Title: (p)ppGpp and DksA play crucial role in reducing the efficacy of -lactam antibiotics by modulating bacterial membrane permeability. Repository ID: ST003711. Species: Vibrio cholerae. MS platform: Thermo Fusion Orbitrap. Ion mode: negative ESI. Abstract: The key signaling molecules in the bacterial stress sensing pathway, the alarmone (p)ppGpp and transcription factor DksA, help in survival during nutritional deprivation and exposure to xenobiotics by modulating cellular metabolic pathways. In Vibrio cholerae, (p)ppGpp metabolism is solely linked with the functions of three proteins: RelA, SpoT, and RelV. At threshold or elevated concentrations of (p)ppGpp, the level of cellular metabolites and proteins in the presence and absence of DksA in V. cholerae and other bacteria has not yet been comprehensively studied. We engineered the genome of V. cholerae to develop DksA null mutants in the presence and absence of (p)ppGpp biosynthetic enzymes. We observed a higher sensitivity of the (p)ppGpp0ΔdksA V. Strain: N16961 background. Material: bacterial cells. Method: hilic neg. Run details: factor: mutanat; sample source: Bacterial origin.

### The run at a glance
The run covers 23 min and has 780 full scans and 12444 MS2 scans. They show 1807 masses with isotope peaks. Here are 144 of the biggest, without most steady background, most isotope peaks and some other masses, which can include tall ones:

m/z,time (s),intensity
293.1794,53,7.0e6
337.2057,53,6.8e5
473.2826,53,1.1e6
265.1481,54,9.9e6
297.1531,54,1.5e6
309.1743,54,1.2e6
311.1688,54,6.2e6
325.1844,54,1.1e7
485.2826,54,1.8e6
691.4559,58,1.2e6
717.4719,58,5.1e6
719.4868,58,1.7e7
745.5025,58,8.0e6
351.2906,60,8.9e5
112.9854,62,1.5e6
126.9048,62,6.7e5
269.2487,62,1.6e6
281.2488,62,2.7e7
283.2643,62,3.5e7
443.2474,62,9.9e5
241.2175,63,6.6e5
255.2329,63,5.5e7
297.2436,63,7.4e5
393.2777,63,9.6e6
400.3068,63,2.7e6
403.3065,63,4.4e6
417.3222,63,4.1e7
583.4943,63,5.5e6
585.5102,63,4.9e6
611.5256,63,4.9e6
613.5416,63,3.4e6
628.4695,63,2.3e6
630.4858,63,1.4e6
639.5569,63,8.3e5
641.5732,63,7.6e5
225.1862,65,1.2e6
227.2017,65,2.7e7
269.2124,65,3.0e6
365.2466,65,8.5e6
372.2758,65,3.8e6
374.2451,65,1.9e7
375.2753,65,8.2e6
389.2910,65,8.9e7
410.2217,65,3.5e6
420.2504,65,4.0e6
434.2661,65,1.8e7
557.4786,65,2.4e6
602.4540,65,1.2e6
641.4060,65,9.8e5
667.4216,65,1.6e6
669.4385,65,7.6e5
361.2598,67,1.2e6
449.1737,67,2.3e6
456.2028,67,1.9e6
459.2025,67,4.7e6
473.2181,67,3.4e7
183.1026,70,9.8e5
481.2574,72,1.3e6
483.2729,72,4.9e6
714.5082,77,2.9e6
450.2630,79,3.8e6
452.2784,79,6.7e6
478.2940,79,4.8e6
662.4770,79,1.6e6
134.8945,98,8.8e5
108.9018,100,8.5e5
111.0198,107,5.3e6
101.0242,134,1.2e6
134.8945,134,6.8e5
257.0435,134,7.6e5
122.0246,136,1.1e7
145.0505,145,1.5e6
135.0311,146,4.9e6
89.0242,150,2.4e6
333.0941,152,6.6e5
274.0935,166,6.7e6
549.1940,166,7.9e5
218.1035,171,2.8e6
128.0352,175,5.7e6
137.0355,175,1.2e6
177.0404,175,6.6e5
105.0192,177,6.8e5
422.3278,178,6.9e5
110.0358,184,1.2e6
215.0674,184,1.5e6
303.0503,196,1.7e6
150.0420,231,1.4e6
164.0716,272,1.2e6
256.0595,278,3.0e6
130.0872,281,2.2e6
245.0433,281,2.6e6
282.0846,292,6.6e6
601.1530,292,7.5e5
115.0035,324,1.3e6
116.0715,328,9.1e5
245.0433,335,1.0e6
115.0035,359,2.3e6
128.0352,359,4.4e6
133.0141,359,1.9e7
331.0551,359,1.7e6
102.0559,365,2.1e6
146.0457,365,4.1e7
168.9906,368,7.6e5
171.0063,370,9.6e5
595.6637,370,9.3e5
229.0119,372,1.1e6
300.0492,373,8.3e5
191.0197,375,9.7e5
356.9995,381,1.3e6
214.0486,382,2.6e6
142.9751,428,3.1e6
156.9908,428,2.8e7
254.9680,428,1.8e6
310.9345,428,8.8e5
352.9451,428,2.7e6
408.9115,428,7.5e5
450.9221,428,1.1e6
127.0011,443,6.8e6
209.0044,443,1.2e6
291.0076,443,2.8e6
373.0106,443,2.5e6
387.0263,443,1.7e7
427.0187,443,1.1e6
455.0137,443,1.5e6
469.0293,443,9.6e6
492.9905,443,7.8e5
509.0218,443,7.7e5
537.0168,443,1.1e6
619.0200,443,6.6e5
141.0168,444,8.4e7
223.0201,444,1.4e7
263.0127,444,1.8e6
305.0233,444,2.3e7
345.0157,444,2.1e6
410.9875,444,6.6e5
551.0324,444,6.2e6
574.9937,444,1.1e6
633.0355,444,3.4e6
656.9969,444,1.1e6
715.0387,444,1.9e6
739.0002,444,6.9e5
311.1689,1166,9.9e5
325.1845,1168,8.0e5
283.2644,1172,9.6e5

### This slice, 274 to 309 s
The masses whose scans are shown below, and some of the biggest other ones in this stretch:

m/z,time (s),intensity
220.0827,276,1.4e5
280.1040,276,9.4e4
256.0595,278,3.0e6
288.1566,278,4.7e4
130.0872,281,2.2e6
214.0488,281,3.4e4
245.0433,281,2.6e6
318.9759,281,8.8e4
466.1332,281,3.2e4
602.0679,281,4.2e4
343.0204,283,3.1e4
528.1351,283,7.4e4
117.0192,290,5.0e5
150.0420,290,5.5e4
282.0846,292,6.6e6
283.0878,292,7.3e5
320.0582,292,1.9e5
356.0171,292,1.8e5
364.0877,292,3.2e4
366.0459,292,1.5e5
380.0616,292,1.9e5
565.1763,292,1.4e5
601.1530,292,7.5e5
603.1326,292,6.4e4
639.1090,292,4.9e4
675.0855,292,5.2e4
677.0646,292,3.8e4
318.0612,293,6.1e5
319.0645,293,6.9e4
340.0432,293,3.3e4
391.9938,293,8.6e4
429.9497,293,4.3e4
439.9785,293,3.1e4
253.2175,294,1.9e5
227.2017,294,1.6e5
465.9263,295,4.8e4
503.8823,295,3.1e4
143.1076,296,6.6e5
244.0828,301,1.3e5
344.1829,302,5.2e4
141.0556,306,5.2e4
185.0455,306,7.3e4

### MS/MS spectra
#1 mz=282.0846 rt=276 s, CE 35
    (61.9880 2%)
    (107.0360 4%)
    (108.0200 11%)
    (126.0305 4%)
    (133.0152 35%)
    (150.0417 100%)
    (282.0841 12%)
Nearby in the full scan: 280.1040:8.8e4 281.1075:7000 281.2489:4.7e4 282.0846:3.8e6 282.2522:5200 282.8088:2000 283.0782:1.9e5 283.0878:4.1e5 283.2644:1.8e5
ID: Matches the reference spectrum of Guanosine. Formula C10H13N5O5, ion [M-H]-, structure Nc1nc(=O)c2ncn(C3OC(CO)C(O)C3O)c2[nH]1. Stereochemistry is not determined.
Peaks:
  107.0360 = C4H3N4-
  108.0200 = C4H2N3O-
  126.0305 = C4H4N3O2-
  150.0417 = C5H4N5O-
  282.0841 = precursor

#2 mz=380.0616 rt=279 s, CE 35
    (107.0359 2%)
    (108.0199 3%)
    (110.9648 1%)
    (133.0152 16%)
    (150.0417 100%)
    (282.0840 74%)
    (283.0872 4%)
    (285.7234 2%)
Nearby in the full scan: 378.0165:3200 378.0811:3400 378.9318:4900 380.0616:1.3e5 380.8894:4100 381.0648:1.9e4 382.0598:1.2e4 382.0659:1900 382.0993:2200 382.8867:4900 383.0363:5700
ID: Ion C10H15N5O9P-; neutral C10H16N5O9P, RDBE 6; structure open.
Peaks:
  150.0417 = C5H4N5O-
  282.0840 = C10H12N5O5- (H3PO4 lost)

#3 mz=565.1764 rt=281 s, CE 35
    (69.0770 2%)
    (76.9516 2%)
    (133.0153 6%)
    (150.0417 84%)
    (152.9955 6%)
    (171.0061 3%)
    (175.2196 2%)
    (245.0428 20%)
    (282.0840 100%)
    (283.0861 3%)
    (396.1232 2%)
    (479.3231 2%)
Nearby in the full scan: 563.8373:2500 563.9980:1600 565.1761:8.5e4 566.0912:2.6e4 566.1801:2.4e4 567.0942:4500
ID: Appears at about the same time as scan 1, and the two masses fit one molecule, C10H13N5O5, as [M-H]- there and [2M-H]- here. The ion is then C20H25N10O10-.
Peaks:
  150.0417 = C5H4N5O-
  245.0428 = C9H5N6O3-

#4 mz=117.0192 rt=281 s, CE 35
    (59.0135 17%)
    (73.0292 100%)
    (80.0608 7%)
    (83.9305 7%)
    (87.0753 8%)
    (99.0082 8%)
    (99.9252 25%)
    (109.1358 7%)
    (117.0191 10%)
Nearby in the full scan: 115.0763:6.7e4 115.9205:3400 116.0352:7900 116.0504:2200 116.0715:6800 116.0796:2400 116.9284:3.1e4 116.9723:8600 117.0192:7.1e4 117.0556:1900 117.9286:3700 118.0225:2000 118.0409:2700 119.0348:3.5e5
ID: Ion formula C4H5O4-; adduct and structure open. (p = 1.00).
Peaks:
  59.0135 = C2H3O2- (C2H2O2 lost)
  73.0292 = C3H5O2- (CO2 lost)
  99.0082 = C4H3O3- (H2O lost)
  117.0191 = precursor

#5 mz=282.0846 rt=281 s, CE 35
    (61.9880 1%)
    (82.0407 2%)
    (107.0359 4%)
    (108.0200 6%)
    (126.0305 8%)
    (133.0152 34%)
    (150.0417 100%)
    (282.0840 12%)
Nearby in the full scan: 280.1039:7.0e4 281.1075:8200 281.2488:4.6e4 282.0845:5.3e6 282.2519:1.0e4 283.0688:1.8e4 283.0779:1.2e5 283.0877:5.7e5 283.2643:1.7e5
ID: [M-H]-, C10H13N5O5, Nc1nc(=O)c2ncn(C3OC(CO)C(O)C3O)c2[nH]1, Guanosine [level 2].
Peaks:
  82.0407 = C3H4N3-
  107.0359 = C4H3N4-
  108.0200 = C4H2N3O-
  126.0305 = C4H4N3O2-
  150.0417 = C5H4N5O-
  282.0840 = precursor

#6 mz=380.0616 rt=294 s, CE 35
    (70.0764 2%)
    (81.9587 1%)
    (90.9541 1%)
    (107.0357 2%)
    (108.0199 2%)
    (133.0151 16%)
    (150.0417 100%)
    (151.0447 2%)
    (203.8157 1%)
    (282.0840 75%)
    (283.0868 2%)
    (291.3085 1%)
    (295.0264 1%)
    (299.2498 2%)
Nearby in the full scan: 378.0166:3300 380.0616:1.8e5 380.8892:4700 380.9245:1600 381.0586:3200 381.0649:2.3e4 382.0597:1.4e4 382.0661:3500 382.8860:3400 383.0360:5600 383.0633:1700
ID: Ion C10H15N5O9P-; neutral C10H16N5O9P, RDBE 6; structure open.
Peaks:
  150.0417 = C5H4N5O-
  282.0840 = C10H12N5O5- (H3PO4 lost)

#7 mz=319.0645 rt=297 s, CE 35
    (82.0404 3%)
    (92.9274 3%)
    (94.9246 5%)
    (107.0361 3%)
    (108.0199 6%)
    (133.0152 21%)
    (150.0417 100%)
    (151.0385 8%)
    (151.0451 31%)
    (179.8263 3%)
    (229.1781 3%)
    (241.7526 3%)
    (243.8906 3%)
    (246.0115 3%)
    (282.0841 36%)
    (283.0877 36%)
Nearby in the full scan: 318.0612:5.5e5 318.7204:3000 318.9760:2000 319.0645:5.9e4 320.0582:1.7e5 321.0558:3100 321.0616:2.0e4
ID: [M+Cl]- of C10H13N5O5, probably Guanosine, Nc1nc2c(ncn2C2OC(CO)C(O)C2O)c(=O)[nH]1. The selected precursor is its M+1 isotope peak. (p = 0.81)

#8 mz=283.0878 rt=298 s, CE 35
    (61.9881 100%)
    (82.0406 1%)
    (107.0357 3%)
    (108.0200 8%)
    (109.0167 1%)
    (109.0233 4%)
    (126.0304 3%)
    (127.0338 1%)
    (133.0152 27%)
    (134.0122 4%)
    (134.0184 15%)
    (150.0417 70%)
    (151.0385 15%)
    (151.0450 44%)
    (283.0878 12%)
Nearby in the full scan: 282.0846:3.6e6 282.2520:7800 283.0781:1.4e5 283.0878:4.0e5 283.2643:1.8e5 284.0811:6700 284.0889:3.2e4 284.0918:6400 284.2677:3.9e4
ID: Ion formula C10H12N5O5-; adduct and structure open. The selected precursor is its M+1 isotope peak. (p = 0.97)

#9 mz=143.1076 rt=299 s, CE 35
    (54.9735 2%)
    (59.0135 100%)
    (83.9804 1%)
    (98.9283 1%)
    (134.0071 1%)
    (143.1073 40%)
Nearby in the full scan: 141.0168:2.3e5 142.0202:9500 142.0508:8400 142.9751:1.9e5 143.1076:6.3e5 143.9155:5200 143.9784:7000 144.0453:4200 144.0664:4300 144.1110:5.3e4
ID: Likely formula C8H16O2 ([M-H]-, ion C8H15O2-). (p = 0.76).
Peaks:
  59.0135 = C2H3O2- (C6H12 lost)
  143.1073 = precursor
Structure candidates for C8H16O2 [M-H]-, most likely first:
  Hexyl acetate, CCCCCCOC(C)=O (0.25)
  not listed (0.75)

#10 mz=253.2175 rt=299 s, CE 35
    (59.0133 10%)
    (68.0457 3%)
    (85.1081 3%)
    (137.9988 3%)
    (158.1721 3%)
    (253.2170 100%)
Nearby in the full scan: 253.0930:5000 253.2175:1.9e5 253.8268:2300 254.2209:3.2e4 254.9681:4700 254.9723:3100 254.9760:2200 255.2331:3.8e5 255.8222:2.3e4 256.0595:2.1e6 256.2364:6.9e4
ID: Best ion formula, uncertain: C16H29O2-.

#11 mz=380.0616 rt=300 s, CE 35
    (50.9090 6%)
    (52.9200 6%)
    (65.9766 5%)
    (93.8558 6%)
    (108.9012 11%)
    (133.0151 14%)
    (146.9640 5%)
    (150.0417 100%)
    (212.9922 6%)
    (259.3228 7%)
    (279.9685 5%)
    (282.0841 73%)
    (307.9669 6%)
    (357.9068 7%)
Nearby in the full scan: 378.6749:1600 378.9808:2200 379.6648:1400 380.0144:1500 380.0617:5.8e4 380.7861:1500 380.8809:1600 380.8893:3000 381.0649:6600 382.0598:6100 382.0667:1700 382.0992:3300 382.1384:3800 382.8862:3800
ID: Precursor loses H3PO4 to 282.0841. Formula: undetermined. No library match.

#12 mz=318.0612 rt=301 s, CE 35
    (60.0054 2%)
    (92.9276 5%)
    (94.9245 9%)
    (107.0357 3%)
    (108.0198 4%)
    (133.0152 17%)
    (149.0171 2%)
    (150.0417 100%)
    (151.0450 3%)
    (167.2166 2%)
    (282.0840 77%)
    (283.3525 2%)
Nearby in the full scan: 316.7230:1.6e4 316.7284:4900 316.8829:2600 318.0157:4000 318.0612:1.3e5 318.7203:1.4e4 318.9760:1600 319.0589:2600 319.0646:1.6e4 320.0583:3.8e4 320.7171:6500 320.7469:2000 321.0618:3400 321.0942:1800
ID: This mass peaks at the same time as that of scan 1, and the two masses fit one molecule, C10H13N5O5, as [M-H]- there and [M+Cl]- here. [M+Cl]- of C10H13N5O5, probably Guanosine, Nc1nc2c(ncn2C2OC(CO)C(O)C2O)c(=O)[nH]1. (p = 0.87). Likely class: Purine nucleosides.
Peaks:
  108.0198 = C4H2N3O-
  150.0417 = C5H4N5O-
  282.0840 = C10H12N5O5- (HCl lost)
Structure candidates for C10H13N5O5 [M+Cl]-, most likely first:
  Guanosine, Nc1nc2c(ncn2C2OC(CO)C(O)C2O)c(=O)[nH]1 (0.87)
  not listed (0.13)

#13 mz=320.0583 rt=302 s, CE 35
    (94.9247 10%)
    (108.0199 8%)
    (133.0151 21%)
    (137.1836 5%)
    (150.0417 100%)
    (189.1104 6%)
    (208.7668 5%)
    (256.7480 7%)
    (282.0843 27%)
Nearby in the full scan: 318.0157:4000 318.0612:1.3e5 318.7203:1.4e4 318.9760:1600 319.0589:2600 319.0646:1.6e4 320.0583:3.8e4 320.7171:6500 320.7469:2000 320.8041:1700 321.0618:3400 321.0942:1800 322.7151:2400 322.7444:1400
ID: [M+Cl]- of C10H13N5O5; a weak lead is Guanosine, Nc1nc2c(ncn2C2OC(CO)C(O)C2O)c(=O)[nH]1 or something close to it. The selected precursor is its M+2 isotope peak. (p = 0.55)

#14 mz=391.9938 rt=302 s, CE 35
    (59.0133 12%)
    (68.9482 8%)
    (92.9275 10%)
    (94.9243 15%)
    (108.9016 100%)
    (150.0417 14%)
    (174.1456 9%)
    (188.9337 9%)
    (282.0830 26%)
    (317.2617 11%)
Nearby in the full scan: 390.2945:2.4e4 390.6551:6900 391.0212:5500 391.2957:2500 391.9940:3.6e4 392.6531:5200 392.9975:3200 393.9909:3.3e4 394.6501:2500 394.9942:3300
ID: Likely inorganic or metal-containing ion. A better scan would help confirm this. (p = 0.78)

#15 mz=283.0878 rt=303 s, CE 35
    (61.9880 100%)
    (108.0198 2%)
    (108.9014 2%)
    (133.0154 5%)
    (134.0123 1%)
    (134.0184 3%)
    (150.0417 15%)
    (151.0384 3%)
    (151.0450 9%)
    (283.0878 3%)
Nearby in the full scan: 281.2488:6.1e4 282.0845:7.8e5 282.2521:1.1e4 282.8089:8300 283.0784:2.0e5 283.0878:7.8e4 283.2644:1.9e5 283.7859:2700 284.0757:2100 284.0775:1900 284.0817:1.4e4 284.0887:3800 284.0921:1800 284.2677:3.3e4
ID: Ion formula C10H12N5O5-; adduct and structure open. The selected precursor is its M+1 isotope peak. (p = 0.97) The spectrum may be mixed.

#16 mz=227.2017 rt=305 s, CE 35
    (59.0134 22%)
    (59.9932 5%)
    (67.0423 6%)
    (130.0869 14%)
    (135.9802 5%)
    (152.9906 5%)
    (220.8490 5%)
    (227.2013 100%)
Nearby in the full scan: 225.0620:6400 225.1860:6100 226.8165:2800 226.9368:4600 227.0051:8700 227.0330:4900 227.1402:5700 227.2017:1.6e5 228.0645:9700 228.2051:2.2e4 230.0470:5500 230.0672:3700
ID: Ion formula C14H27O2-; adduct and structure open.

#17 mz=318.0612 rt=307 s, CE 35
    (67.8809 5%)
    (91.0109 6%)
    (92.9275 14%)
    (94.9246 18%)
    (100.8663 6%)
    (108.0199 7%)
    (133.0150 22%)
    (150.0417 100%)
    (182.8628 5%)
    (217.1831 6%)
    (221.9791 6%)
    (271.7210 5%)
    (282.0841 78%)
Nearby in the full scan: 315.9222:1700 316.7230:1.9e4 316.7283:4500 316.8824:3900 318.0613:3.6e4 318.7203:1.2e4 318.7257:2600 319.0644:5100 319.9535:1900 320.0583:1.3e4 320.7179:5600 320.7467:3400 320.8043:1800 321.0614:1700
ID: This mass peaks at the same time as that of scan 1, and together they fit one molecule, C10H13N5O5, as [M-H]- there and [M+Cl]- here. [M+Cl]- of C10H13N5O5, probably Guanosine, Nc1nc2c(ncn2C2OC(CO)C(O)C2O)c(=O)[nH]1. (p = 0.85).
Peaks:
  108.0199 = C4H2N3O-
  150.0417 = C5H4N5O-
  282.0841 = C10H12N5O5- (HCl lost)
Structure candidates for C10H13N5O5 [M+Cl]-, most likely first:
  Guanosine, Nc1nc2c(ncn2C2OC(CO)C(O)C2O)c(=O)[nH]1 (0.85)
  not listed (0.15)

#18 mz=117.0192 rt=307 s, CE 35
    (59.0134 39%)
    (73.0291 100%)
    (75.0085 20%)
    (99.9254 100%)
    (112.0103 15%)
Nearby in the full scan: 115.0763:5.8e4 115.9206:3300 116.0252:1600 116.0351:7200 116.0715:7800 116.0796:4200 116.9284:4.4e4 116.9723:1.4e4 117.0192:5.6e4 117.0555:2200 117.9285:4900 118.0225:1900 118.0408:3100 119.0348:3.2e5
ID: Ion formula C4H5O4-; adduct and structure open. (p = 1.00) The spectrum may be mixed.
Peaks:
  59.0134 = C2H3O2- (C2H2O2 lost)
  73.0291 = C3H5O2- (CO2 lost)
  75.0085 = C2H3O3- (C2H2O lost)

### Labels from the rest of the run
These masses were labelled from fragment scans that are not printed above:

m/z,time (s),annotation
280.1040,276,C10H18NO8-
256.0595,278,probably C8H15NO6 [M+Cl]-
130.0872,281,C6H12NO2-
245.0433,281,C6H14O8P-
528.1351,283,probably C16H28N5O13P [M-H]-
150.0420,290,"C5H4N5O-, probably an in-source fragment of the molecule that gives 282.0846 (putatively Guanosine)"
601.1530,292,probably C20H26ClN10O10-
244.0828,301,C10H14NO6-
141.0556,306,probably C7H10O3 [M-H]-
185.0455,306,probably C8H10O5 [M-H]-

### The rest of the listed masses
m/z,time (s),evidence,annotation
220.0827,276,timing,probably [M-H]- of the molecule that gives 256.0595 (C8H15NO6)
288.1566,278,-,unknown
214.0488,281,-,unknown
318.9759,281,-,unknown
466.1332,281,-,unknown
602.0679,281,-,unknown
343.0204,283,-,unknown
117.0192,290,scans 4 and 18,C4H5O4-
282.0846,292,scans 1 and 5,"putatively Guanosine, C10H13N5O5 [M-H]-"
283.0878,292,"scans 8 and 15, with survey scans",probably an isotope peak of 282.0846
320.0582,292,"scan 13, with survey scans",probably an isotope peak of 318.0612
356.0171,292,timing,probably [M+Cl]- of the molecule that gives 380.0616 (C8H12N5O7P)
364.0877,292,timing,probably [M-H+CH3COONa]- of the molecule that gives 282.0846 (putatively Guanosine)
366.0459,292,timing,probably [M+HCOO]- of the molecule that gives 380.0616 (C8H12N5O7P)
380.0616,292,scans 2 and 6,"C10H15N5O9P-, which with 366.0459 and 356.0171 fits [M+CH3COO]- of C8H12N5O7P"
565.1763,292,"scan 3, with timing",probably [2M-H]- of the molecule that gives 282.0846 (putatively Guanosine)
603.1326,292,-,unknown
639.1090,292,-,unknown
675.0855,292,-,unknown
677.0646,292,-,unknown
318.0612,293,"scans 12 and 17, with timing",probably [M+Cl]- of the molecule that gives 282.0846 (putatively Guanosine)
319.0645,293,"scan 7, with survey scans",probably an isotope peak of 318.0612
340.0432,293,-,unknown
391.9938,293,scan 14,probably an inorganic or metal-containing ion
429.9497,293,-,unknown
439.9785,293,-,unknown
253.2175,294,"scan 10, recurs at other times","tentatively C16H29O2- (perhaps background, or a peak's tail)"
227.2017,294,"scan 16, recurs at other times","probably C14H27O2- (perhaps background, or a peak's tail)"
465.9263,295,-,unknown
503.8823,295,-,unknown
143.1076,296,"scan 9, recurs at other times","probably C8H16O2 [M-H]- (perhaps background, or a peak's tail)"
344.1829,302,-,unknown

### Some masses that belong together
- At 278 s, 2 masses probably come from one molecule, C8H15NO6: 256.0595 [M+Cl]- and 220.0827 [M-H]-.
- At 292 s, 5 masses probably come from one molecule, putatively Guanosine (C10H13N5O5): 282.0846 [M-H]-, 318.0612 [M+Cl]-, 364.0877 [M-H+CH3COONa]-, 565.1763 [2M-H]- and 150.0420 fragment.
- At 292 s, 3 masses probably come from one molecule, C8H12N5O7P: 380.0616 [M+CH3COO]-, 366.0459 [M+HCOO]- and 356.0171 [M+Cl]-.